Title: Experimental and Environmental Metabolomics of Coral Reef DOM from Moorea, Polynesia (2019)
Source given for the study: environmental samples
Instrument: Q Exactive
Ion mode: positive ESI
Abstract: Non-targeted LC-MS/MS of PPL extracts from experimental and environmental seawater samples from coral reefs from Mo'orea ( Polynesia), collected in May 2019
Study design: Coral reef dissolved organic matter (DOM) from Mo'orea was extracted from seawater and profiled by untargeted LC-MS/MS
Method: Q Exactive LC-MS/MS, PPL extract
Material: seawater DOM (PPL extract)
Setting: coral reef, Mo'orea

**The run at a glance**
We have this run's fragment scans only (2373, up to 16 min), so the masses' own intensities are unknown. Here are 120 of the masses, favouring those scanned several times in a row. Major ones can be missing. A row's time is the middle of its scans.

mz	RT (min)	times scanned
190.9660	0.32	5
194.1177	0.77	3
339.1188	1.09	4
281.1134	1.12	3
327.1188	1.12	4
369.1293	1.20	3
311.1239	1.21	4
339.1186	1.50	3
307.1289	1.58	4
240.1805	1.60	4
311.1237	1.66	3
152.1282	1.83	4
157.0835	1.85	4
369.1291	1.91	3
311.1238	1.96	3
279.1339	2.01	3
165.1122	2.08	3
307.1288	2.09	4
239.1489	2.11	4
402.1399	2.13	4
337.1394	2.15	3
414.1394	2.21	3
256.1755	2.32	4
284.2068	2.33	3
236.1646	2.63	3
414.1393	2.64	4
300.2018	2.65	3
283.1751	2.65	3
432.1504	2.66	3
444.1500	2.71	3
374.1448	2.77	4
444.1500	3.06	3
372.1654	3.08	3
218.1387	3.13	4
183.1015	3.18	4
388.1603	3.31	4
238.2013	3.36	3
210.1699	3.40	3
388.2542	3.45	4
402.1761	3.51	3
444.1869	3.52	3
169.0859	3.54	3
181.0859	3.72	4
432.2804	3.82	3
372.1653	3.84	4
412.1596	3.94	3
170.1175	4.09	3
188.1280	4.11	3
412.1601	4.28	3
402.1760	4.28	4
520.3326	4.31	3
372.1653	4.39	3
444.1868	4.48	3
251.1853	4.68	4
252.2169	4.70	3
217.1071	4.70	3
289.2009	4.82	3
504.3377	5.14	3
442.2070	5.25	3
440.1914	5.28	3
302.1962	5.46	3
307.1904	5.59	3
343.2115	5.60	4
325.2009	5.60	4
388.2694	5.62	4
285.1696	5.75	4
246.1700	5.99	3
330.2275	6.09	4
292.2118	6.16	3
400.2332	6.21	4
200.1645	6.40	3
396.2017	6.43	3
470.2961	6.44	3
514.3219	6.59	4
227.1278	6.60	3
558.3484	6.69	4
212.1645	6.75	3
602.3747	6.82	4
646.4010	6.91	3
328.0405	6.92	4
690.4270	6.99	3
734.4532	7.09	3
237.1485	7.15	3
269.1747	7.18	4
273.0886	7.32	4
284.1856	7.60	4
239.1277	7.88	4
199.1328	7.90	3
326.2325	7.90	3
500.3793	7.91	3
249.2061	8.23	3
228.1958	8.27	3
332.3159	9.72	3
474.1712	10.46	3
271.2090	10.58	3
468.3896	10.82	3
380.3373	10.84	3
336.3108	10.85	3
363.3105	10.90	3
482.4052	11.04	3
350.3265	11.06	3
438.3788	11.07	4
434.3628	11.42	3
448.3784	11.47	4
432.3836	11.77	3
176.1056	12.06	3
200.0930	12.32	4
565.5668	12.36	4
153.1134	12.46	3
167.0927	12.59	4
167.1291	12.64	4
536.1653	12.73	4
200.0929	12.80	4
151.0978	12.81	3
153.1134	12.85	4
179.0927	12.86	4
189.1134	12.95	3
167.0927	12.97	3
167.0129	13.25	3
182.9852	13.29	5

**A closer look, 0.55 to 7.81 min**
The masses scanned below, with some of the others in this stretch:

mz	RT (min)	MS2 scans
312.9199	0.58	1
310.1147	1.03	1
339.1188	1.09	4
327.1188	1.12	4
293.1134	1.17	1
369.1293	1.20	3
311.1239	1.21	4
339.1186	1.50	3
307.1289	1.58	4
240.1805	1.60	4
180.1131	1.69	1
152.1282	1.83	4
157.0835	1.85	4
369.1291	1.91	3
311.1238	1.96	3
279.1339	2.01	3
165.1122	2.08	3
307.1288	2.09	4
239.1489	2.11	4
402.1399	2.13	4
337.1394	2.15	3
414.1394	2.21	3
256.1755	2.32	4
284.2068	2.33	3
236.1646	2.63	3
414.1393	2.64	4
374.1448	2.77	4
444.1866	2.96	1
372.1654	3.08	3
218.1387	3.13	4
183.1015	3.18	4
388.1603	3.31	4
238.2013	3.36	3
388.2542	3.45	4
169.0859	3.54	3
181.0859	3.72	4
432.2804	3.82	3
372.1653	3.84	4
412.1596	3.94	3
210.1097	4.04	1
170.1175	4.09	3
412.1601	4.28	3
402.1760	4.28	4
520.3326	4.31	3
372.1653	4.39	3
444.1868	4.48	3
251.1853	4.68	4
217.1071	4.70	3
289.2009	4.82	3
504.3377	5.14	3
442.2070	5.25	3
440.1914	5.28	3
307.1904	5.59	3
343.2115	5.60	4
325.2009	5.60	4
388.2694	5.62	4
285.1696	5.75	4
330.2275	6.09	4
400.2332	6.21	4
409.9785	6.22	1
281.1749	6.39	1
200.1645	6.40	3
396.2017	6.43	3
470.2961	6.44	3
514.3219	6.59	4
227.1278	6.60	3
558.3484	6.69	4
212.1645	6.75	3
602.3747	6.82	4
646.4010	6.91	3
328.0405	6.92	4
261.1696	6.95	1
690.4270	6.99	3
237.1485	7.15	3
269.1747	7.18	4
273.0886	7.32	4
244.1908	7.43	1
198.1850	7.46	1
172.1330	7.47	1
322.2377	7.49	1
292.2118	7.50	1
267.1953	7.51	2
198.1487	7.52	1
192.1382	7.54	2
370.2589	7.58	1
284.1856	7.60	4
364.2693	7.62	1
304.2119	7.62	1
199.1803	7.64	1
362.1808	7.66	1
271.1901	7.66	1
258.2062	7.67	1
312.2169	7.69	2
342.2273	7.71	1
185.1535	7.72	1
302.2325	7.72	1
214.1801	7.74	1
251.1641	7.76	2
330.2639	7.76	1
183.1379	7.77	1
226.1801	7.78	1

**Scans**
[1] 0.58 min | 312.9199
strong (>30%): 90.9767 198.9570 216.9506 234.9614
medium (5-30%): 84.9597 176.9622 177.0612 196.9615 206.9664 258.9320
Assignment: Reads as inorganic or metal-containing ion. (p = 0.80)

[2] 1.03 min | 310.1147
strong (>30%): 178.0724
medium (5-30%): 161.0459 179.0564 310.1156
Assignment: [M+H]+ of C12H15N5O5; probably sangivamycin, NC(=O)c1cn(C2OC(CO)C(O)C2O)c2ncnc(N)c12 or a near isomer. (p = 0.78).
Chance of each structure for C12H15N5O5 [M+H]+:
- sangivamycin, NC(=O)c1cn(C2OC(CO)C(O)C2O)c2ncnc(N)c12, p=0.30
- none of these, p=0.70
Fragment ions:
- 161.0459: C7H5N4O+
- 178.0724: C7H8N5O+
- 179.0564: C7H7N4O2+
- 310.1156: C12H16N5O5+ (precursor)

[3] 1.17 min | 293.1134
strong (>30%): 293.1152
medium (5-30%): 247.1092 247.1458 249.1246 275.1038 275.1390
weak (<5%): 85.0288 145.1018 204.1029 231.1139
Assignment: Losses from the precursor: H2O to 275.1038, CO2 to 249.1246, CH2O2 to 247.1092. Small ions: 85.0288 C4H5O2+. No formula scored well. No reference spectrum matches.

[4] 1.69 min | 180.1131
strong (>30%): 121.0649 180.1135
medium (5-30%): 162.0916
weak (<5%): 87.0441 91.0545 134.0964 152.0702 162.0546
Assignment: C9H14N3O+; most likely C9H13N3O as [M+H]+. No structure assigned. (p = 0.85).
Fragment ions:
- 91.0545: C7H7+ loss of C2H7N3O
- 121.0649: C8H9O+ loss of CH5N3
- 180.1135: C9H14N3O+ (precursor)

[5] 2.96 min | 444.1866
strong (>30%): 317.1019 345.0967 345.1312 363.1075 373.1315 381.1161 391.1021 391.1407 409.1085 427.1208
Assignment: C20H30NO10+; most likely C20H26O10 as [M+NH4]+. No structure assigned.

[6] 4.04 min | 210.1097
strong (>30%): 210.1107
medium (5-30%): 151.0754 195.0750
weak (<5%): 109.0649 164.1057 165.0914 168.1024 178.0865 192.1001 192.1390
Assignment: Losses from the precursor: H2O to 192.1001. Small ions: 168.1024 C9H14NO2+. No formula scored well. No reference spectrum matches.

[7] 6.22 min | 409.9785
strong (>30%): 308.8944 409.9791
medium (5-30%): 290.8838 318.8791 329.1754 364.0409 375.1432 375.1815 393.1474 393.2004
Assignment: No formula scored well. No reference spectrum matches.

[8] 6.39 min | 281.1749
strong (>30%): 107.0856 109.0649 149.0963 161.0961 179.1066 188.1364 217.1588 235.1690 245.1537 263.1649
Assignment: C16H25O4+; most likely C16H24O4 as [M+H]+. No structure assigned. (p = 0.85).
Fragment ions:
- 107.0856: C8H11+
- 109.0649: C7H9O+
- 149.0963: C10H13O+
- 161.0961: C11H13O+
- 179.1066: C11H15O2+
- 217.1588: C15H21O+ loss of CH2O2 + H2O
- 235.1690: C15H23O2+ loss of CH2O2
- 245.1537: C16H21O2+ loss of 2 H2O
- 263.1649: C16H23O3+ loss of H2O

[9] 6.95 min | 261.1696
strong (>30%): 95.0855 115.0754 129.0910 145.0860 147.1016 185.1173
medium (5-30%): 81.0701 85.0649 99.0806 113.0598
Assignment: C13H25O5+; most likely C13H24O5 as [M+H]+. No structure assigned. (p = 0.72).
Chance of each structure for C13H24O5 [M+H]+:
- COC1CCC(OC2CCC(O)C(C)O2)C(C)O1, p=0.11
- CC1OC(C)(C)OC1(C)C1OC(C)(C)OC1CO, p=0.10
- CC1OC(OC2CC(O)C(C)OC2C)CCC1O, p=0.03
- none of these, p=0.76
Fragment ions:
- 81.0701: C6H9+
- 85.0649: C5H9O+
- 95.0855: C7H11+
- 99.0806: C6H11O+
- 113.0598: C6H9O2+
- 115.0754: C6H11O2+
- 129.0910: C7H13O2+
- 145.0860: C7H13O3+
- 147.1016: C7H15O3+
- 185.1173: C10H17O3+ loss of C3H8O2

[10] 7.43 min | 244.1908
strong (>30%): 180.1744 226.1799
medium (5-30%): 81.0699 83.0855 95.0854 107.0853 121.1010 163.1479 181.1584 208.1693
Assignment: C13H26NO3+; most likely C13H25NO3 as [M+H]+. No structure assigned. (p = 0.99). Class: Fatty Acyls.
Chance of each structure for C13H25NO3 [M+H]+:
- 13-amino-13-oxotridecanoic acid, NC(=O)CCCCCCCCCCCC(=O)O (in silico), p=0.21
- none of these, p=0.79
Fragment ions:
- 81.0699: C6H9+
- 83.0855: C6H11+
- 95.0854: C7H11+
- 107.0853: C8H11+
- 121.1010: C9H13+
- 163.1479: C12H19+
- 180.1744: C12H22N+ loss of CH2O2 + H2O
- 181.1584: C12H21O+ loss of CH5NO2
- 208.1693: C13H22NO+ loss of 2 H2O
- 226.1799: C13H24NO2+ loss of H2O

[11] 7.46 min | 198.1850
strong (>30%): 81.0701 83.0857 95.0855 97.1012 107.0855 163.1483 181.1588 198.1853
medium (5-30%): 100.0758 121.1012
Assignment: Ion formula C12H24NO+; adduct and structure open. (p = 1.00).
Fragment ions:
- 81.0701: C6H9+
- 83.0857: C6H11+
- 95.0855: C7H11+
- 97.1012: C7H13+
- 100.0758: C5H10NO+ loss of C7H14
- 107.0855: C8H11+
- 121.1012: C9H13+
- 163.1483: C12H19+ loss of H2O + NH3
- 181.1588: C12H21O+ loss of NH3
- 198.1853: C12H24NO+ (precursor)

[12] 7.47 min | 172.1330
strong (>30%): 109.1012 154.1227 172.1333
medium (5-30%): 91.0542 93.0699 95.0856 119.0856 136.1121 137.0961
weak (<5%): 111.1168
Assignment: gabapentin, C9H17NO2, [M+H]+, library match (level 2). SMILES C1CCCC(CN)(CC(=O)O)C1. (Organic acids and derivatives > Carboxylic acids and derivatives).
Fragment ions:
- 91.0542: C7H7+
- 93.0699: C7H9+
- 95.0856: C7H11+ loss of C2H7NO2
- 109.1012: C8H13+ loss of CH5NO2
- 119.0856: C9H11+ loss of 2 H2O + NH3
- 136.1121: C9H14N+ loss of 2 H2O
- 137.0961: C9H13O+ loss of H2O + NH3
- 154.1227: C9H16NO+ loss of H2O
- 172.1333: C9H18NO2+ (precursor)

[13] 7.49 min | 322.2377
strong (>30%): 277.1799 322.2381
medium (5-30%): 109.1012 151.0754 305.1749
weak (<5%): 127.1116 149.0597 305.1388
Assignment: Ion formula C19H32NO3+; adduct and structure open. (p = 0.98).
Fragment ions:
- 109.1012: C8H13+
- 127.1116: C8H15O+
- 149.0597: C9H9O2+
- 151.0754: C9H11O2+
- 277.1799: C17H25O3+ loss of C2H7N
- 322.2381: C19H32NO3+ (precursor)

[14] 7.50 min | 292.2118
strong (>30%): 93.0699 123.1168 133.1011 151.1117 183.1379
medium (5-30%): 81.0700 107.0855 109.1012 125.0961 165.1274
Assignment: C14H30NO5+; most likely C14H26O5 as [M+NH4]+. No structure assigned. (p = 0.89).
Fragment ions:
- 81.0700: C6H9+
- 93.0699: C7H9+
- 107.0855: C8H11+
- 109.1012: C8H13+
- 123.1168: C9H15+
- 125.0961: C8H13O+
- 133.1011: C10H13+
- 151.1117: C10H15O+
- 165.1274: C11H17O+
- 183.1379: C11H19O2+

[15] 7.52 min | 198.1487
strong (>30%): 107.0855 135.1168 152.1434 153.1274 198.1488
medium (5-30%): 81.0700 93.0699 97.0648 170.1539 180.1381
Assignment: Ion formula C11H20NO2+; adduct and structure open. (p = 1.00).
Fragment ions:
- 81.0700: C6H9+
- 93.0699: C7H9+
- 97.0648: C6H9O+
- 107.0855: C8H11+ loss of C3H9NO2
- 135.1168: C10H15+ loss of CH5NO2
- 152.1434: C10H18N+ loss of CH2O2
- 153.1274: C10H17O+ loss of CH3NO
- 170.1539: C10H20NO+ loss of CO
- 180.1381: C11H18NO+ loss of H2O
- 198.1488: C11H20NO2+ (precursor)

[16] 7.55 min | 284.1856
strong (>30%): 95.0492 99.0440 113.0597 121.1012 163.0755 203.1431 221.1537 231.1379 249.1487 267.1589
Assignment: Ion formula C15H26NO4+; adduct and structure open. (p = 1.00).
Fragment ions:
- 95.0492: C6H7O+
- 99.0440: C5H7O2+
- 113.0597: C6H9O2+
- 121.1012: C9H13+
- 203.1431: C14H19O+
- 221.1537: C14H21O2+ loss of CH5NO2
- 231.1379: C15H19O2+ loss of 2 H2O + NH3
- 249.1487: C15H21O3+ loss of H2O + NH3
- 267.1589: C15H23O4+ loss of NH3

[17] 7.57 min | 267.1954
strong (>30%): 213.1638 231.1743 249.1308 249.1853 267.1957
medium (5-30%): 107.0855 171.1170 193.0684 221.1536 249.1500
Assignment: C16H27O3+; most likely C16H26O3 as [M+H]+. No structure assigned. (p = 0.91).
Fragment ions:
- 107.0855: C8H11+
- 171.1170: C13H15+
- 213.1638: C16H21+ loss of 3 H2O
- 221.1536: C14H21O2+ loss of C2H6O
- 231.1743: C16H23O+ loss of 2 H2O
- 249.1853: C16H25O2+ loss of H2O
- 267.1957: C16H27O3+ (precursor)

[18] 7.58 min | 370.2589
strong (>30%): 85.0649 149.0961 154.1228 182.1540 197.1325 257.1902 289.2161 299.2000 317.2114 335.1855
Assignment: Ion formula C20H36NO5+; adduct and structure open. (p = 0.97).
Fragment ions:
- 85.0649: C5H9O+
- 149.0961: C10H13O+
- 154.1228: C9H16NO+
- 182.1540: C11H20NO+
- 197.1325: C15H17+
- 257.1902: C18H25O+
- 289.2161: C19H29O2+
- 299.2000: C20H27O2+
- 317.2114: C20H29O3+ loss of 2 H2O + NH3

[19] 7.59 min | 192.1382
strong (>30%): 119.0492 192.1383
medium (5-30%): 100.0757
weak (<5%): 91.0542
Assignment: [M+H]+ of C12H17NO: DEET, CCN(CC)C(=O)c1cccc(C)c1. (p = 0.93). Class: Benzene and substituted derivatives.
Chance of each structure for C12H17NO [M+H]+:
- DEET, CCN(CC)C(=O)c1cccc(C)c1, p=0.93
- none of these, p=0.07
Fragment ions:
- 91.0542: C7H7+
- 100.0757: C5H10NO+ loss of C7H8
- 119.0492: C8H7O+ loss of C4H11N
- 192.1383: C12H18NO+ (precursor)

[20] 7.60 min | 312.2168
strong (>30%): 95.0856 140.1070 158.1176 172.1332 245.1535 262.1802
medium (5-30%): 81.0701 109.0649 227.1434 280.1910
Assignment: Ion formula C17H30NO4+; adduct and structure open. (p = 0.99).
Fragment ions:
- 81.0701: C6H9+
- 95.0856: C7H11+
- 109.0649: C7H9O+
- 158.1176: C8H16NO2+
- 172.1332: C9H18NO2+
- 227.1434: C16H19O+
- 245.1535: C16H21O2+
- 262.1802: C16H24NO2+
- 280.1910: C16H26NO3+ loss of CH4O

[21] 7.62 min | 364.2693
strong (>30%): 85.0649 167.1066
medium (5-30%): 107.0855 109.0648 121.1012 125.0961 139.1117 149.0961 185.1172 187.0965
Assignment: C18H38NO6+; most likely C18H34O6 as [M+NH4]+. No structure assigned. (p = 0.99).
Fragment ions:
- 85.0649: C5H9O+
- 107.0855: C8H11+
- 109.0648: C7H9O+
- 121.1012: C9H13+
- 125.0961: C8H13O+
- 139.1117: C9H15O+
- 149.0961: C10H13O+
- 167.1066: C10H15O2+
- 185.1172: C10H17O3+
- 187.0965: C9H15O4+

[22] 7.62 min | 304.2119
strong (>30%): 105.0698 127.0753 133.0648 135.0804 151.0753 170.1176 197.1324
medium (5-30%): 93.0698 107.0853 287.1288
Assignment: Ion formula probably C15H30NO5+. This ion alone may not settle the call. (p = 0.87).
Fragment ions:
- 93.0698: C7H9+
- 105.0698: C8H9+
- 107.0853: C8H11+
- 127.0753: C7H11O2+
- 133.0648: C9H9O+
- 135.0804: C9H11O+
- 151.0753: C9H11O2+
- 170.1176: C9H16NO2+

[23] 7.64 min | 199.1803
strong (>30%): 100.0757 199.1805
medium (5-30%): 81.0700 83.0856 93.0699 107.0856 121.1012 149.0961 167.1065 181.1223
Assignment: C11H23N2O+; most likely C11H22N2O as [M+H]+. No structure assigned. (p = 0.94).
Fragment ions:
- 81.0700: C6H9+
- 83.0856: C6H11+
- 93.0699: C7H9+
- 100.0757: C5H10NO+ loss of C6H13N
- 107.0856: C8H11+
- 121.1012: C9H13+
- 199.1805: C11H23N2O+ (precursor)

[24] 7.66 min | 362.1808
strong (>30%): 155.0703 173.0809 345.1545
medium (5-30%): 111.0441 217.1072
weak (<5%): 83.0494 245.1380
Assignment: C16H28NO8+; most likely C16H24O8 as [M+NH4]+. No structure assigned. (p = 0.98). Class: Carboxylic acids and derivatives.
Chance of each structure for C16H24O8 [M+NH4]+:
- 1,4,11,14-tetraoxacycloicosane-5,10,15,20-tetrone, O=C1CCCCC(=O)OCCOC(=O)CCCCC(=O)OCCO1, p=0.43
- 1,6,11,16-tetraoxacycloicosane-2,5,12,15-tetrone, O=C1CCC(=O)OCCCCOC(=O)CCC(=O)OCCCCO1, p=0.03
- none of these, p=0.54
Fragment ions:
- 83.0494: C5H7O+
- 111.0441: C6H7O2+
- 155.0703: C8H11O3+
- 173.0809: C8H13O4+
- 217.1072: C10H17O5+
- 245.1380: C12H21O5+
- 345.1545: C16H25O8+ loss of NH3

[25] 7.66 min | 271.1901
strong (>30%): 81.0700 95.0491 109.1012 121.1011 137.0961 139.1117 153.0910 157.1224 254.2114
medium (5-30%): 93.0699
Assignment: Ion formula C15H27O4+; adduct and structure open. (p = 1.00).
Fragment ions:
- 81.0700: C6H9+
- 93.0699: C7H9+
- 95.0491: C6H7O+
- 109.1012: C8H13+
- 121.1011: C9H13+
- 137.0961: C9H13O+
- 139.1117: C9H15O+
- 153.0910: C9H13O2+
- 157.1224: C9H17O2+

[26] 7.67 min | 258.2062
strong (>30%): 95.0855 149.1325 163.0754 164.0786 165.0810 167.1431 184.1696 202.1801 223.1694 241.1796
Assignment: Ion formula C14H28NO3+; adduct and structure open. (p = 0.99).
Fragment ions:
- 95.0855: C7H11+
- 149.1325: C11H17+
- 167.1431: C11H19O+ loss of C3H9NO2
- 184.1696: C11H22NO+ loss of C3H6O2
- 202.1801: C11H24NO2+ loss of C3H4O
- 223.1694: C14H23O2+ loss of H2O + NH3
- 241.1796: C14H25O3+ loss of NH3

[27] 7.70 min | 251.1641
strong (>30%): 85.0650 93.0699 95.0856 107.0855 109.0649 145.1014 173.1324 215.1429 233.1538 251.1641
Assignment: Level 3: related to the [M+H-H2O]+ ion of Walleminone, C=C1CC(O)C(O)C(C)C(=O)CC2C1CC2(C)C, with +O (+15.9949 Da). That gives C15H23O3+. The formula is firmer than the structure.
Fragment ions:
- 85.0650: C5H9O+
- 93.0699: C7H9+
- 95.0856: C7H11+
- 107.0855: C8H11+
- 109.0649: C7H9O+
- 145.1014: C11H13+
- 173.1324: C13H17+ loss of C2H6O3
- 215.1429: C15H19O+ loss of 2 H2O
- 233.1538: C15H21O2+ loss of H2O
- 251.1641: C15H23O3+ (precursor)

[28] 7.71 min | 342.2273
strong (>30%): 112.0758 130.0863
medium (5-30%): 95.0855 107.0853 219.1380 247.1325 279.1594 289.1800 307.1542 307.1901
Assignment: Ion formula C18H32NO5+; adduct and structure open. (p = 1.00).
Fragment ions:
- 95.0855: C7H11+
- 107.0853: C8H11+
- 112.0758: C6H10NO+
- 130.0863: C6H12NO2+
- 247.1325: C15H19O3+
- 279.1594: C16H23O4+
- 289.1800: C18H25O3+ loss of 2 H2O + NH3
- 307.1901: C18H27O4+ loss of H2O + NH3

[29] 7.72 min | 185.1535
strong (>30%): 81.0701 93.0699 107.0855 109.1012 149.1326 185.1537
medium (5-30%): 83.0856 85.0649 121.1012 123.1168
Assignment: C11H21O2+; most likely C11H20O2 as [M+H]+. No structure assigned. (p = 0.89).
Fragment ions:
- 81.0701: C6H9+
- 83.0856: C6H11+
- 85.0649: C5H9O+
- 93.0699: C7H9+
- 107.0855: C8H11+
- 109.1012: C8H13+ loss of C3H8O2
- 121.1012: C9H13+
- 123.1168: C9H15+ loss of C2H6O2
- 149.1326: C11H17+ loss of 2 H2O
- 185.1537: C11H21O2+ (precursor)

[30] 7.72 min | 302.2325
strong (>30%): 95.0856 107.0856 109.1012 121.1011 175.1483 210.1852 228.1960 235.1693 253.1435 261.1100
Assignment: Ion formula C16H32NO4+; adduct and structure open. (p = 0.90).
Fragment ions:
- 95.0856: C7H11+
- 107.0856: C8H11+
- 109.1012: C8H13+
- 121.1011: C9H13+
- 175.1483: C13H19+
- 210.1852: C13H24NO+ loss of C3H8O3
- 228.1960: C13H26NO2+ loss of C3H6O2
- 235.1693: C15H23O2+

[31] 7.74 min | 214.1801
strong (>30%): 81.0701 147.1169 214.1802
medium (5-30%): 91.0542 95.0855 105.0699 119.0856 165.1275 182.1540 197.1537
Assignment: Ion formula C12H24NO2+; adduct and structure open. (p = 1.00).
Fragment ions:
- 81.0701: C6H9+
- 91.0542: C7H7+
- 95.0855: C7H11+
- 105.0699: C8H9+
- 119.0856: C9H11+
- 147.1169: C11H15+
- 165.1275: C11H17O+
- 182.1540: C11H20NO+ loss of CH4O
- 197.1537: C12H21O2+ loss of NH3
- 214.1802: C12H24NO2+ (precursor)

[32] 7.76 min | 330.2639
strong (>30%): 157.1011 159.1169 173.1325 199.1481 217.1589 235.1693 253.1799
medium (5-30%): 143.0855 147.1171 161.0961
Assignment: Ion formula C18H36NO4+; adduct and structure open. (p = 0.94).
Fragment ions:
- 143.0855: C11H11+
- 147.1171: C11H15+
- 157.1011: C12H13+
- 159.1169: C12H15+
- 161.0961: C11H13O+
- 173.1325: C13H17+
- 199.1481: C15H19+
- 217.1589: C15H21O+
- 235.1693: C15H23O2+
- 253.1799: C15H25O3+

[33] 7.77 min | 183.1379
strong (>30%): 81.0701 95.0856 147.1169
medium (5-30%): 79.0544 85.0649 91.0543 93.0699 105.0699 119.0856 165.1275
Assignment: Ion formula C11H19O2+; adduct and structure open. (p = 1.00).
Fragment ions:
- 79.0544: C6H7+
- 81.0701: C6H9+
- 85.0649: C5H9O+ loss of C6H10O
- 91.0543: C7H7+
- 93.0699: C7H9+ loss of C4H10O2
- 95.0856: C7H11+ loss of C4H8O2
- 105.0699: C8H9+
- 119.0856: C9H11+
- 147.1169: C11H15+ loss of 2 H2O
- 165.1275: C11H17O+ loss of H2O

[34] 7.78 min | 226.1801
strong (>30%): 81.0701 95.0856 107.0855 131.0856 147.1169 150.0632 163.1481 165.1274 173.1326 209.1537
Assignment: Ion formula C13H24NO2+; adduct and structure open. (p = 1.00).
Fragment ions:
- 81.0701: C6H9+
- 95.0856: C7H11+
- 107.0855: C8H11+
- 131.0856: C10H11+
- 147.1169: C11H15+
- 163.1481: C12H19+ loss of CH5NO2
- 165.1274: C11H17O+ loss of C2H7NO
- 173.1326: C13H17+ loss of 2 H2O + NH3
- 209.1537: C13H21O2+ loss of NH3

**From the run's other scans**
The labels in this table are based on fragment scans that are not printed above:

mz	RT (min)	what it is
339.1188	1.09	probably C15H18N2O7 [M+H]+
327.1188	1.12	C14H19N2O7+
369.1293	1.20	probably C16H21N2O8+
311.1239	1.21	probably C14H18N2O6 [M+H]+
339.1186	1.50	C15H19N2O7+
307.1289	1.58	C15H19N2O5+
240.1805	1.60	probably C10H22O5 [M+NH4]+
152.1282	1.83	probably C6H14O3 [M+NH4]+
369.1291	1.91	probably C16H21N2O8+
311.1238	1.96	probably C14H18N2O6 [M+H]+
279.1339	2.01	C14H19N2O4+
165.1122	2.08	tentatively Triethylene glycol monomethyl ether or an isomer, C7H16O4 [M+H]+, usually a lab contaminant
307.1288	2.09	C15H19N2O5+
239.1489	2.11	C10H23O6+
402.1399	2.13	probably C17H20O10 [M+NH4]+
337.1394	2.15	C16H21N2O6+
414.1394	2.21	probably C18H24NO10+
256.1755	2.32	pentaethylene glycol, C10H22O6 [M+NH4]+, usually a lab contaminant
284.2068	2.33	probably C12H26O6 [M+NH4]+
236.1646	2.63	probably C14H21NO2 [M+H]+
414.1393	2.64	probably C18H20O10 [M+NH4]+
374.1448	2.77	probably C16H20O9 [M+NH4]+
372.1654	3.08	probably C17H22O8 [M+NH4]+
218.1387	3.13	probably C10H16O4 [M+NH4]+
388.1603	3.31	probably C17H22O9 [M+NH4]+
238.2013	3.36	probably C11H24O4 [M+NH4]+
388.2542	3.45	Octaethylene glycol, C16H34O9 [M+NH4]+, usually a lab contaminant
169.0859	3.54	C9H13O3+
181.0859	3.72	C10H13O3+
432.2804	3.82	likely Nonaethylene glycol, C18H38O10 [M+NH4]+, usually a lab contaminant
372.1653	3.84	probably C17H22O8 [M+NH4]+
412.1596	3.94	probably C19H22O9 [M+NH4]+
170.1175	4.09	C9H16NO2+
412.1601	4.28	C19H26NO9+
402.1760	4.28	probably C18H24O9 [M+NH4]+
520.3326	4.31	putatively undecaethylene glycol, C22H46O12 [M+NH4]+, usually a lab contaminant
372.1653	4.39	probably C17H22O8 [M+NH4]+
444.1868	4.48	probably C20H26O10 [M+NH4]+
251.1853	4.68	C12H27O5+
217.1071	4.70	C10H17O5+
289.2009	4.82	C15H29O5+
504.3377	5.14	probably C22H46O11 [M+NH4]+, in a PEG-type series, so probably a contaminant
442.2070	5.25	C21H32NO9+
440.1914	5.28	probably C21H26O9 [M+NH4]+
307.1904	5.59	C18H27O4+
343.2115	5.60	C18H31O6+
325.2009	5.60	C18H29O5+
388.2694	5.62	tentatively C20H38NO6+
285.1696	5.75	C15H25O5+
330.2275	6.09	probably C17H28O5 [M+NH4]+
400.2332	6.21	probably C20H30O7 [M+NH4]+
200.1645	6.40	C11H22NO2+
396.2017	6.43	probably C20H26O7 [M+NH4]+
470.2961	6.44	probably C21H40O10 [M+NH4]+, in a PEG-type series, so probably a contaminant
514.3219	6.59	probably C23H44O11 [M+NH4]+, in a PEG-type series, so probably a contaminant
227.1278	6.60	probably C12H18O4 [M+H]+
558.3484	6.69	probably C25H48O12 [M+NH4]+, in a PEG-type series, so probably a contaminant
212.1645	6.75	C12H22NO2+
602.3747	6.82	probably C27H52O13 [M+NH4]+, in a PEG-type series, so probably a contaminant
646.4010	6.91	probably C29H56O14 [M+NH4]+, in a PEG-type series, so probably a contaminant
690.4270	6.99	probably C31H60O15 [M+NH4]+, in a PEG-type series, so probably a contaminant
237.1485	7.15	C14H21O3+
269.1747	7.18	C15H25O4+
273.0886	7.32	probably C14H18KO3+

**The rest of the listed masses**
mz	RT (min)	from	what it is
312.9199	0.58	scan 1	probably an inorganic or metal-containing ion
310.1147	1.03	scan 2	likely sangivamycin or an isomer, C12H15N5O5 [M+H]+
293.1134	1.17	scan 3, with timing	probably [M+H-H2O]+ of the molecule that gives 311.1239 (C14H18N2O6)
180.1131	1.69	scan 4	probably C9H13N3O [M+H]+
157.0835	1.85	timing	probably [M+Na]+ of the molecule that gives 152.1282 (C6H14O3)
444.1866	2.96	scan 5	probably C20H26O10 [M+NH4]+
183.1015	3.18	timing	probably [M+H-H2O]+ of the molecule that gives 218.1387 (C10H16O4)
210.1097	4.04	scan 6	unknown
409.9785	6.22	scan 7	unknown
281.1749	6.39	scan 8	probably C16H24O4 [M+H]+
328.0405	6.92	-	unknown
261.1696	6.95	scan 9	probably C13H24O5 [M+H]+
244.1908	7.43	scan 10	probably C13H25NO3 [M+H]+
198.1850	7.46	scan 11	C12H24NO+
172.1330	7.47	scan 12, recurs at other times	putatively gabapentin, C9H17NO2 [M+H]+ (perhaps background, or a peak's tail)
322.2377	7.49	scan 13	C19H32NO3+
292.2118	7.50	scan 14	probably C14H26O5 [M+NH4]+
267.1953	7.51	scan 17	probably C16H26O3 [M+H]+
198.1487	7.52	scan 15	C11H20NO2+
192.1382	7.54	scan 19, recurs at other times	DEET, C12H17NO [M+H]+ (perhaps background, or a peak's tail)
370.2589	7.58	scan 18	C20H36NO5+
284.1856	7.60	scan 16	C15H26NO4+
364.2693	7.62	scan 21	probably C18H34O6 [M+NH4]+
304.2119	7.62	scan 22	tentatively C15H30NO5+
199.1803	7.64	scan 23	probably C11H22N2O [M+H]+
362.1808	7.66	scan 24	probably C16H24O8 [M+NH4]+
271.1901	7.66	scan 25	C15H27O4+
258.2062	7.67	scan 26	C14H28NO3+
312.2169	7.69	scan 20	C17H30NO4+
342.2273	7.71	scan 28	C18H32NO5+
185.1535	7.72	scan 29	probably C11H20O2 [M+H]+
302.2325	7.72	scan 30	C16H32NO4+
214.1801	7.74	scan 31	C12H24NO2+
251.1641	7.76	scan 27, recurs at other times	C15H23O3+ (perhaps background, or a peak's tail)
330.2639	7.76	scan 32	C18H36NO4+
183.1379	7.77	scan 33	C11H19O2+
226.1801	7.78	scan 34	C13H24NO2+

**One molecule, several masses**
- At 1.21 min, 2 masses probably come from one molecule, C14H18N2O6: 311.1239 [M+H]+ and 293.1134 [M+H-H2O]+.
- At 1.83 min, 2 masses probably come from one molecule, C6H14O3: 152.1282 [M+NH4]+ and 157.0835 [M+Na]+.
- At 3.13 min, 2 masses probably come from one molecule, C10H16O4: 218.1387 [M+NH4]+ and 183.1015 [M+H-H2O]+.